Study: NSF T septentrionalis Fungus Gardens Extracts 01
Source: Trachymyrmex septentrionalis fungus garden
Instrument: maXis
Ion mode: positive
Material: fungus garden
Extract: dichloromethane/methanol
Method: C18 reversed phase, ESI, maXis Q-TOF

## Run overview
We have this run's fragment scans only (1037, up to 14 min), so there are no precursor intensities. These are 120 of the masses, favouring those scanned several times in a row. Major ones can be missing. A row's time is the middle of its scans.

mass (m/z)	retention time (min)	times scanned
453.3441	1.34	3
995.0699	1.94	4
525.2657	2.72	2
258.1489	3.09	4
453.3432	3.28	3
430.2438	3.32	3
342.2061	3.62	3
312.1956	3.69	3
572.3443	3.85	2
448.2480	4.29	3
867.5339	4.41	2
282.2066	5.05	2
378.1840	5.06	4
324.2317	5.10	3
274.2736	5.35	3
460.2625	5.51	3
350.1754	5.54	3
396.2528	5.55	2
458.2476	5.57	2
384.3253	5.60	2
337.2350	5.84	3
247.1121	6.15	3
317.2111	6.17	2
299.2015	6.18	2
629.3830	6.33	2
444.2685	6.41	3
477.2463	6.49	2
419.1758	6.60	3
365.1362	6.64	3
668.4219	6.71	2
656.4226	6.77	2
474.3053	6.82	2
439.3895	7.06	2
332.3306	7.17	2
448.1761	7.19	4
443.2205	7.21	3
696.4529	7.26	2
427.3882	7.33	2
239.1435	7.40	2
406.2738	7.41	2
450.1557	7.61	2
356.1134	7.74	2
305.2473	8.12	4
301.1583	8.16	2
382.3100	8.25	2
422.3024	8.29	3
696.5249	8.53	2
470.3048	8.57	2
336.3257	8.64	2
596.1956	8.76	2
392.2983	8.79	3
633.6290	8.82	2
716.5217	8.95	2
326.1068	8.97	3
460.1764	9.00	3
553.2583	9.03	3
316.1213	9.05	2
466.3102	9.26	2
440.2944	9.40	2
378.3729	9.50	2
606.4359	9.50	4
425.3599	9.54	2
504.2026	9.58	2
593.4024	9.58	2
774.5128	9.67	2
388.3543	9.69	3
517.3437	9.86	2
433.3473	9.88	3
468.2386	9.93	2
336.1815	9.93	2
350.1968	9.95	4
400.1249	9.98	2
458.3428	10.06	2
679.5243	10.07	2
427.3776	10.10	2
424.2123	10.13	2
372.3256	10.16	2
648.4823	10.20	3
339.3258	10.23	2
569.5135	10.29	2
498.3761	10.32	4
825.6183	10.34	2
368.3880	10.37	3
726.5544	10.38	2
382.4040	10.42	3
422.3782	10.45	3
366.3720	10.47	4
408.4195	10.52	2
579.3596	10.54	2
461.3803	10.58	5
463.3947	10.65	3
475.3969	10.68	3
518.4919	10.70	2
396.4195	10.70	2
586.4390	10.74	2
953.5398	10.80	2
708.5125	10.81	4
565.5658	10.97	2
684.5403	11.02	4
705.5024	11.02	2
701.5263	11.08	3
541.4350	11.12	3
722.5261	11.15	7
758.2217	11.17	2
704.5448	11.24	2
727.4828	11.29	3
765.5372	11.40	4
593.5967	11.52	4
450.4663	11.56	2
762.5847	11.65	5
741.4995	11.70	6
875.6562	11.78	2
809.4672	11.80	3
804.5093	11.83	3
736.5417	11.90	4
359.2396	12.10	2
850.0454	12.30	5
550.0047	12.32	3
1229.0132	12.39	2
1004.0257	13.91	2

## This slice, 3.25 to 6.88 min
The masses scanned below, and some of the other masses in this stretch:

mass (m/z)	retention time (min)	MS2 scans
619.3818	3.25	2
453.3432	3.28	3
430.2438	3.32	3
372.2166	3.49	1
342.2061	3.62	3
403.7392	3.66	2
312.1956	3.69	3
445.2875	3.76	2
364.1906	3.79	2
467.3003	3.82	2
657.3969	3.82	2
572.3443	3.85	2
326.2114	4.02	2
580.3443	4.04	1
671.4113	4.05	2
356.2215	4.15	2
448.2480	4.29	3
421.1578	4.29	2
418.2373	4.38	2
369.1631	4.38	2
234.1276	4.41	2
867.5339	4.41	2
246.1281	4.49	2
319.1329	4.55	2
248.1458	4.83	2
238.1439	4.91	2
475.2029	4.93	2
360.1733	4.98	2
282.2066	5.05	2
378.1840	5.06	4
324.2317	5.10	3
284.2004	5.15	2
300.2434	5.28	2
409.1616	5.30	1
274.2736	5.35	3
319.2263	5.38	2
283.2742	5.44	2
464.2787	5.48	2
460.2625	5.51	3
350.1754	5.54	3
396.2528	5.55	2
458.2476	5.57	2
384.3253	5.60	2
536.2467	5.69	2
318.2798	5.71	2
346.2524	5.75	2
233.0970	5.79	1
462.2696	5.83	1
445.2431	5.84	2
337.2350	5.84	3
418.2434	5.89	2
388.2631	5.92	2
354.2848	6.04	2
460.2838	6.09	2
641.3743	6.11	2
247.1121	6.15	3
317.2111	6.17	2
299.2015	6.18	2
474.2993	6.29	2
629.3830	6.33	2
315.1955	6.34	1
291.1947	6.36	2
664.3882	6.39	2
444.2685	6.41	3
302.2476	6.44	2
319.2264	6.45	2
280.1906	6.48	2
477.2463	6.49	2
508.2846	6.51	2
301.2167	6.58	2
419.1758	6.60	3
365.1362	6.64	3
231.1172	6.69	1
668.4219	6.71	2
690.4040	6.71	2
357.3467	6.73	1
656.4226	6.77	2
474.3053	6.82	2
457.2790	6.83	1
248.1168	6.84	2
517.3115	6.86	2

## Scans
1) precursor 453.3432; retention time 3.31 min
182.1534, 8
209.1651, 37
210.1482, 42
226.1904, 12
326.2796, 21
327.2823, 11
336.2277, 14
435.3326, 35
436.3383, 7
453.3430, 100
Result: Composition C24H45N4O4+; not identified further. Likely class: Lactams.

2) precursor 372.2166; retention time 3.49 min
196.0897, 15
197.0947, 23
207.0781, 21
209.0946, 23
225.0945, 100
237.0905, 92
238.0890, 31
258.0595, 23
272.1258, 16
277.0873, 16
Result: Best ion formula, uncertain: C22H30NO4+. Much of the strong signal is not assigned to this ion.

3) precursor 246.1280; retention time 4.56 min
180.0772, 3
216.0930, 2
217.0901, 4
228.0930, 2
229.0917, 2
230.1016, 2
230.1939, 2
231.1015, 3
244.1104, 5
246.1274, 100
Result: Best ion formula, uncertain: C18H16N+. This scan alone may not settle the call.

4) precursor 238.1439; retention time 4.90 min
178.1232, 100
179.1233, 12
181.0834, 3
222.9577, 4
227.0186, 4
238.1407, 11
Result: Mass differences fit C2H4O2 to 178.1232. Likely formula C13H19NO3 ([M+H]+, ion C13H20NO3+). This scan alone may not settle the call.

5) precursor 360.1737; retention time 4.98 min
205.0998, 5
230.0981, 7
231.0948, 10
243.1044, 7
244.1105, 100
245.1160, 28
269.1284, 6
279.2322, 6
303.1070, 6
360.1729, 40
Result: Candidate ion formulas, none certain: C19H26N3O2S+ 0.48.

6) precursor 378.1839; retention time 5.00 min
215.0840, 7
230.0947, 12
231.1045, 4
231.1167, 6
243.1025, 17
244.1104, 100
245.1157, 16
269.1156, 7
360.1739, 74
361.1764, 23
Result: Mass differences fit H2O to 360.1739. Candidate ion formulas, none certain: C19H28N3O3S+ 0.49.

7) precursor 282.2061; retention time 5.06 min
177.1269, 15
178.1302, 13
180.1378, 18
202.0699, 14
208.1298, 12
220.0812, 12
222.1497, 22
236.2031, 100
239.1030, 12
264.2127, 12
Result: Fragments: 222.1497 C13H20NO2+, 180.1378 C11H18NO+. Best ion formula, uncertain: C16H28NO3+.

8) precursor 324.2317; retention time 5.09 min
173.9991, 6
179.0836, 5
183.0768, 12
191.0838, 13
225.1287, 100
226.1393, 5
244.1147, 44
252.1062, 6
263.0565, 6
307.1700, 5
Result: Best ion formula, uncertain: C22H30NO+. This scan alone may not settle the call.

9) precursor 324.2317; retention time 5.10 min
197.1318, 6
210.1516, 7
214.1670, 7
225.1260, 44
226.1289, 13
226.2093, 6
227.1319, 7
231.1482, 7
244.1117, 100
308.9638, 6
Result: Best ion formula, uncertain: C22H30NO+. This scan alone may not settle the call. Much of the strong signal is not assigned to this ion.

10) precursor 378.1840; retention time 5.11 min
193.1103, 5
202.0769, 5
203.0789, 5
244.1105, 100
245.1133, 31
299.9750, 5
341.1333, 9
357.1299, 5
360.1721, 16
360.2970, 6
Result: Best ion formula, uncertain: C27H24NO+. This scan alone may not settle the call.

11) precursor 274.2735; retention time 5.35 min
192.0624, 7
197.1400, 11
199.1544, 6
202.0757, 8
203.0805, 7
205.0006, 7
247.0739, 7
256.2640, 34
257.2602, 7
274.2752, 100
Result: Mass differences fit H2O to 256.2640. Best ion formula, uncertain: C16H36NO2+.

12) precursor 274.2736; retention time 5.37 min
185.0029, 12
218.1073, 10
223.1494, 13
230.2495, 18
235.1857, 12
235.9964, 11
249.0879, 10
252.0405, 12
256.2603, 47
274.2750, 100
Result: Composition C16H36NO2+; not identified further. This scan alone may not settle the call.

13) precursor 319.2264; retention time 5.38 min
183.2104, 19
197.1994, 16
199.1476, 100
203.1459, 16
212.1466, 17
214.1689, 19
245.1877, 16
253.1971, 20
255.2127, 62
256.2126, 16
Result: Composition C20H31O3+; not identified further. Much of the strong signal is not assigned to this ion.

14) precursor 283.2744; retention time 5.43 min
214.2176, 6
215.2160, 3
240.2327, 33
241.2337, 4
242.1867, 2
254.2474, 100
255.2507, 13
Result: Best ion formula, uncertain: C17H35N2O+. This scan alone may not settle the call.

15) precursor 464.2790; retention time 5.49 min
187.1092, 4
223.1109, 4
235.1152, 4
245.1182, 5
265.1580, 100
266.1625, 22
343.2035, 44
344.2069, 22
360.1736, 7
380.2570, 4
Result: Best ion formula, uncertain: C29H38NO4+.

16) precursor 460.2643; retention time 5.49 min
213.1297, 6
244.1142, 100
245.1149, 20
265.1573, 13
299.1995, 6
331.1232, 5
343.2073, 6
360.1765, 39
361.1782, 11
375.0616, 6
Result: Candidate ion formulas, none certain: C21H38N3O8+ 0.13.

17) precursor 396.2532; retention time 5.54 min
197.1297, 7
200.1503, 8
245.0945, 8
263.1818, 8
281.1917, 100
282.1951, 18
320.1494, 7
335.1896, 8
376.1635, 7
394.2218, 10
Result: Best ion formula, uncertain: C25H34NO3+. This scan alone may not settle the call.

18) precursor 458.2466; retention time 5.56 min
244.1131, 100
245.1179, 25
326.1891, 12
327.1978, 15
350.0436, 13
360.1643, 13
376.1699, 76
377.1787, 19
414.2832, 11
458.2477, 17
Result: Candidate ion formulas, none certain: C25H36N3O3S+ 0.13.

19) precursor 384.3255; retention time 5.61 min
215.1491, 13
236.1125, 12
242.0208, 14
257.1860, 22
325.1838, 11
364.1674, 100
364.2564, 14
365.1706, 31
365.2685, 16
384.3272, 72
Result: Best ion formula, uncertain: C26H42NO+. This scan alone may not settle the call. Much of the strong signal is not assigned to this ion.

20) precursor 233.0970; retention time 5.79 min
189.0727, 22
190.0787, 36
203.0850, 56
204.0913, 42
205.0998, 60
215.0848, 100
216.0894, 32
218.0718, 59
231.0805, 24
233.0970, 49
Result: Best ion formula, uncertain: C17H13O+. The call may need more than this one scan.

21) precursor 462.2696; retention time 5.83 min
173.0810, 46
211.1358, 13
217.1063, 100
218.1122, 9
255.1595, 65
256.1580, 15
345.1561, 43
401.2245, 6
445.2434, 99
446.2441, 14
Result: Peaks explained: 445.2434 C22H37O9+, 255.1595 C14H23O4+, 217.1063 C10H17O5+, 173.0810 C8H13O4+. Likely formula C22H36O9 ([M+NH4]+, ion C22H40NO9+).

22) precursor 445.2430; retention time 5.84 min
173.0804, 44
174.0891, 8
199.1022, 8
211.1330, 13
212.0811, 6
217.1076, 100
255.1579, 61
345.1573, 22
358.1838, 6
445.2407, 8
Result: Comes out with scan 21, and together they fit one molecule, C22H36O9, as [M+NH4]+ there and [M+H]+ here. That would make the ion C22H37O9+.

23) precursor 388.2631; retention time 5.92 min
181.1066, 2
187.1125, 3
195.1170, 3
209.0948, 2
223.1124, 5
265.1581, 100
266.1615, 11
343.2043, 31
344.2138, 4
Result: Best ion formula, uncertain: C27H34NO+.

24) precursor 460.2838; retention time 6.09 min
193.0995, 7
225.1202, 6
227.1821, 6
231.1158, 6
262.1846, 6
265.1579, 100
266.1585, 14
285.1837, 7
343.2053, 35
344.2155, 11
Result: Peaks explained: 343.2053 C25H27O+, 285.1837 C19H25O2+, 265.1579 C19H21O+. Best ion formula, uncertain: C30H38NO3+.

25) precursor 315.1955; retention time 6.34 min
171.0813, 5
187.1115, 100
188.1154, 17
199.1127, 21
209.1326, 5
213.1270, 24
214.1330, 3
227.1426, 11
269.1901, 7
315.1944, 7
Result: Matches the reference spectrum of 1,4a-dimethyl-9-oxo-7-propan-2-yl-3,4,10,10a-tetrahydro-2H-phenanthrene-1-carboxylic acid. Formula C20H26O3, ion [M+H]+, structure CC(C)c1ccc2c(c1)C(=O)CC1C(C)(C(=O)O)CCCC21C.

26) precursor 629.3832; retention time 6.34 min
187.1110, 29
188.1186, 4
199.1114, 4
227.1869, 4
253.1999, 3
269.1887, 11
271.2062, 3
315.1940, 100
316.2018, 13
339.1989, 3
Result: Appears at about the same time as scan 25, and the two masses fit one molecule, C20H26O3, as [M+H]+ there and [2M+H]+ here. So this ion is probably C40H53O6+.

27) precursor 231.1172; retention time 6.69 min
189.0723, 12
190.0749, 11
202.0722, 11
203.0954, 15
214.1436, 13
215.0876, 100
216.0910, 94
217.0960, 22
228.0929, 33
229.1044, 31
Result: Best ion formula, uncertain: C18H15+. The call may need more than this one scan. Much of the strong signal is not assigned to this ion.

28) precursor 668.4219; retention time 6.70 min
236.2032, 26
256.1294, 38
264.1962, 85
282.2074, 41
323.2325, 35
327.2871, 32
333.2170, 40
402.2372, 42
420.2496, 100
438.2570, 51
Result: Assigned product ions: 420.2496 C22H34N3O5+, 402.2372 C22H32N3O4+, 282.2074 C16H28NO3+, 264.1962 C16H26NO2+. Tentatively Stephensiolide F, CCCCCCC=CCCCC(=O)NC1C(=O)NC(CO)C(=O)NC(CO)C(=O)NC(C(C)C)C(=O)NC(C(C)CC)C(=O)OC1C or a related isomer (C33H57N5O9, [M+H]+).
Possible structures for C33H57N5O9 [M+H]+ (probability):
- Stephensiolide F, CCCCCCC=CCCCC(=O)NC1C(=O)NC(CO)C(=O)NC(CO)C(=O)NC(C(C)C)C(=O)NC(C(C)CC)C(=O)OC1C (0.27)
- none of these (0.73)

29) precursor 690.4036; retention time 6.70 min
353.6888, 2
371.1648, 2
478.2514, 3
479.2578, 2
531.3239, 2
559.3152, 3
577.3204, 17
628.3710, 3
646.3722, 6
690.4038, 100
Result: Appears at about the same time as scan 28, and the two masses fit one molecule, C33H57N5O9, as [M+H]+ there and [M+Na]+ here. So this ion is probably C33H57N5NaO9+.
Possible structures for C33H57N5O9 [M+Na]+ (probability):
- Stephensiolide F, CCCCCCC=CCCCC(=O)NC1C(=O)NC(CO)C(=O)NC(CO)C(=O)NC(C(C)C)C(=O)NC(C(C)CC)C(=O)OC1C (0.24)
- none of these (0.76)

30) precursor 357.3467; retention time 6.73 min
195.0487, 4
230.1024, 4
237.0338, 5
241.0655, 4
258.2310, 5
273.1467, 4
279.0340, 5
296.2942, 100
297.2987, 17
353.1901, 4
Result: Tentatively 3-(hexadecanoylamino)-N,N-dimethylpropan-1-amine oxide, CCCCCCCCCCCCCCCC(=O)NCCC[N+](C)(C)[O-] or a related isomer (C21H44N2O2, [M+H]+). This scan alone may not settle the call.

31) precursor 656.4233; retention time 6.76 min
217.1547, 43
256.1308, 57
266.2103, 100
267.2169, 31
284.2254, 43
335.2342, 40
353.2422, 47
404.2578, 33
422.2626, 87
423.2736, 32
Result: Fragments: 353.2422 C19H33N2O4+, 266.2103 C16H28NO2+. Likely formula C32H57N5O9 ([M+H]+, ion C32H58N5O9+). Likely class: Peptidomimetics.
Possible structures for C32H57N5O9 [M+H]+ (probability):
- Stephensiolide G, CCCCCCCCCCCC(=O)NC1C(=O)NC(CO)C(=O)NC(CO)C(=O)NC(C(C)C)C(=O)NC(C(C)C)C(=O)OC1C (0.18)
- none of these (0.82)

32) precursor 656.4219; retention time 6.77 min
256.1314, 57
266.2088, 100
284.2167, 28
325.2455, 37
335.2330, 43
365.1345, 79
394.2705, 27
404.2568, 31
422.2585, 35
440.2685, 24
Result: Best ion formula, uncertain: C32H58N5O9+.
Possible structures for C32H57N5O9 [M+H]+ (probability):
- Stephensiolide G, CCCCCCCCCCCC(=O)NC1C(=O)NC(CO)C(=O)NC(CO)C(=O)NC(C(C)C)C(=O)NC(C(C)C)C(=O)OC1C (0.19)
- none of these (0.81)

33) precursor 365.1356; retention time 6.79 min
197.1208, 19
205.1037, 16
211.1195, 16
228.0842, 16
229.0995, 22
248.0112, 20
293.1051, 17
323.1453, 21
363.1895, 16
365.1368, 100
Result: Best ion formula, uncertain: C20H22NaO5+.

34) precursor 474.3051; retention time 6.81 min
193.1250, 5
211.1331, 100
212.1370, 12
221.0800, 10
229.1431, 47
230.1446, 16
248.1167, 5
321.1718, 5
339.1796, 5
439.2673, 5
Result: Fragment formulas: 229.1431 C12H21O4+, 221.0800 C12H13O4+, 211.1331 C12H19O3+. Likely formula C24H40O8 ([M+NH4]+, ion C24H44NO8+).
Possible structures for C24H40O8 [M+NH4]+ (probability):
- O=C1CCCCC(=O)OCCCCCCOC(=O)CCCCC(=O)OCCCCCCO1 (in silico) (0.12)
- none of these (0.88)

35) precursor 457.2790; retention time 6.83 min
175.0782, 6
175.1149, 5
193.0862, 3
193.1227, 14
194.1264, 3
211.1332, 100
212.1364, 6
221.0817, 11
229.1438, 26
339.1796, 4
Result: Elutes with scan 34, and the two masses fit one molecule, C24H40O8, as [M+NH4]+ there and [M+H]+ here. So this ion is probably C24H41O8+.

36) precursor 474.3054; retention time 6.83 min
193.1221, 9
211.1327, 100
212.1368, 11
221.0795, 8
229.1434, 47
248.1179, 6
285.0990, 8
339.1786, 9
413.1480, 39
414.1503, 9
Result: Likely formula C24H40O8 ([M+NH4]+, ion C24H44NO8+).

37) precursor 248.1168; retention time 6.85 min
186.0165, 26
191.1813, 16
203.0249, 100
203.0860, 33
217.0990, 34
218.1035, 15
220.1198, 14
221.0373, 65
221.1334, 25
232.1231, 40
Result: Best ion formula, uncertain: C10H19ClN3O2+. This scan alone may not settle the call. Much of the strong signal is not assigned to this ion.

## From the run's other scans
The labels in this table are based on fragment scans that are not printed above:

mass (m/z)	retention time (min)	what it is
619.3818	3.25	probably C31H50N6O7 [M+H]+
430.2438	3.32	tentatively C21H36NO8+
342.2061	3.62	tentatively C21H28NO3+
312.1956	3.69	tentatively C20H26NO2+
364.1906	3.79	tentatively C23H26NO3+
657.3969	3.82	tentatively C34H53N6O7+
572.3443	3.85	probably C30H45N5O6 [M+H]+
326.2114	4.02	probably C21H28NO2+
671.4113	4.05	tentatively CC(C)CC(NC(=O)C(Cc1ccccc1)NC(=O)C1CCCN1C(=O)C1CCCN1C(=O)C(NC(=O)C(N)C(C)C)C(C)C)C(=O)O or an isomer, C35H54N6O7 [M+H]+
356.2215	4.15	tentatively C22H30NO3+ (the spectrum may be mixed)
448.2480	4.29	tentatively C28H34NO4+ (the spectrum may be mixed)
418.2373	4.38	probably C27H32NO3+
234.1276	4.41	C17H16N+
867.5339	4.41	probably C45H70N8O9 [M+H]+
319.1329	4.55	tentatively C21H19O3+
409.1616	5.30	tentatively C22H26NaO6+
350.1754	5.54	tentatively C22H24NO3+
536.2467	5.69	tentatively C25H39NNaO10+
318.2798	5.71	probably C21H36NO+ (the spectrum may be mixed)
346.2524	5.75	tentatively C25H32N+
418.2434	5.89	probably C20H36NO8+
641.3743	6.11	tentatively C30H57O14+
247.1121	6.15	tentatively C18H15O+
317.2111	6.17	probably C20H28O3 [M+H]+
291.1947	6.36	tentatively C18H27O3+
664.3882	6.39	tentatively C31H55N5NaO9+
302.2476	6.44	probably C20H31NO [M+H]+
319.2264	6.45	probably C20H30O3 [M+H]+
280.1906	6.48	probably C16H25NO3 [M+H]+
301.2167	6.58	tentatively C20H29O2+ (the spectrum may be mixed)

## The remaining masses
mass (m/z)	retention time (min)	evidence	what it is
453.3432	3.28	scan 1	C24H45N4O4+
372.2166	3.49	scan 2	tentatively C22H30NO4+ (the spectrum may be mixed)
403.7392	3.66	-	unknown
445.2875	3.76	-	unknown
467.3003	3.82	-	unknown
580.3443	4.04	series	probably a PEG-type polymer or detergent, in a series 44.026 Da apart in neutral mass
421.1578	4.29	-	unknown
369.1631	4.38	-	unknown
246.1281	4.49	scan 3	tentatively C18H16N+
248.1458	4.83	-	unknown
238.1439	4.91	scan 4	probably C13H19NO3 [M+H]+
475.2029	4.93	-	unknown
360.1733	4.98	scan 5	unknown
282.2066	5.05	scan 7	tentatively C16H28NO3+
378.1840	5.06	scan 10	tentatively C27H24NO+
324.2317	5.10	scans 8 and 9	tentatively C22H30NO+
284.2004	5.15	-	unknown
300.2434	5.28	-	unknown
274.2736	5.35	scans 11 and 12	tentatively C16H36NO2+
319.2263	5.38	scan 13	probably C20H31O3+ (the spectrum may be mixed)
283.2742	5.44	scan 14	tentatively C17H35N2O+
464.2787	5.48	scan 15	tentatively C29H38NO4+
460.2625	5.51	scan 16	unknown
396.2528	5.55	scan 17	tentatively C25H34NO3+
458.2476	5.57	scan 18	unknown
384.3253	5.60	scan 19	tentatively C26H42NO+ (the spectrum may be mixed)
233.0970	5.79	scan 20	tentatively C17H13O+
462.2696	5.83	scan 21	probably C22H36O9 [M+NH4]+
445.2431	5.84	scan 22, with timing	probably [M+H]+ of the molecule that gives 462.2696 (C22H36O9)
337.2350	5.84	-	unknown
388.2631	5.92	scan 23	tentatively C27H34NO+
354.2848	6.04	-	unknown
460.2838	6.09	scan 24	tentatively C30H38NO3+
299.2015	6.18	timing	probably [M+H-H2O]+ of the molecule that gives 317.2111 (C20H28O3)
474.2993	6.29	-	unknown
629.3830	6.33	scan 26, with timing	probably [2M+H]+ of the molecule that gives 315.1955 (C20H26O3)
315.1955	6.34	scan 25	putatively 1,4a-dimethyl-9-oxo-7-propan-2-yl-3,4,10,10a-tetrahydro-2H-phenanthrene-1-carboxylic acid, C20H26O3 [M+H]+
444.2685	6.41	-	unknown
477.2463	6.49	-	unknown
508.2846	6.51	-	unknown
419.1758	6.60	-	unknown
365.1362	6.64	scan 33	tentatively C20H22NaO5+
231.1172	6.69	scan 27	tentatively C18H15+ (the spectrum may be mixed)
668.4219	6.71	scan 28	tentatively Stephensiolide F or an isomer, C33H57N5O9 [M+H]+
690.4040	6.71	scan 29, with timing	probably [M+Na]+ of the molecule that gives 668.4219 (tentatively Stephensiolide F or an isomer)
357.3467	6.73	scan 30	tentatively 3-(hexadecanoylamino)-N,N-dimethylpropan-1-amine oxide or an isomer, C21H44N2O2 [M+H]+, usually a lab contaminant
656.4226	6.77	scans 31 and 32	probably C32H57N5O9 [M+H]+
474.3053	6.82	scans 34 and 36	probably C24H40O8 [M+NH4]+
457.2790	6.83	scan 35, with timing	probably [M+H]+ of the molecule that gives 474.3053 (C24H40O8)
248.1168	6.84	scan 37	tentatively C10H19ClN3O2+ (the spectrum may be mixed)
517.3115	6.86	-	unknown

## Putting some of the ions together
- At 5.83 min, 2 masses probably come from one molecule, C22H36O9: 462.2696 [M+NH4]+ and 445.2431 [M+H]+.
- At 6.17 min, 2 masses probably come from one molecule, C20H28O3: 317.2111 [M+H]+ and 299.2015 [M+H-H2O]+.
- At 6.34 min, 2 masses probably come from one molecule, putatively 1,4a-dimethyl-9-oxo-7-propan-2-yl-3,4,10,10a-tetrahydro-2H-phenanthrene-1-carboxylic acid (C20H26O3): 315.1955 [M+H]+ and 629.3830 [2M+H]+.
- At 6.71 min, 2 masses probably come from one molecule, tentatively Stephensiolide F or an isomer (C33H57N5O9): 668.4219 [M+H]+ and 690.4040 [M+Na]+.
- At 6.82 min, 2 masses probably come from one molecule, C24H40O8: 474.3053 [M+NH4]+ and 457.2790 [M+H]+.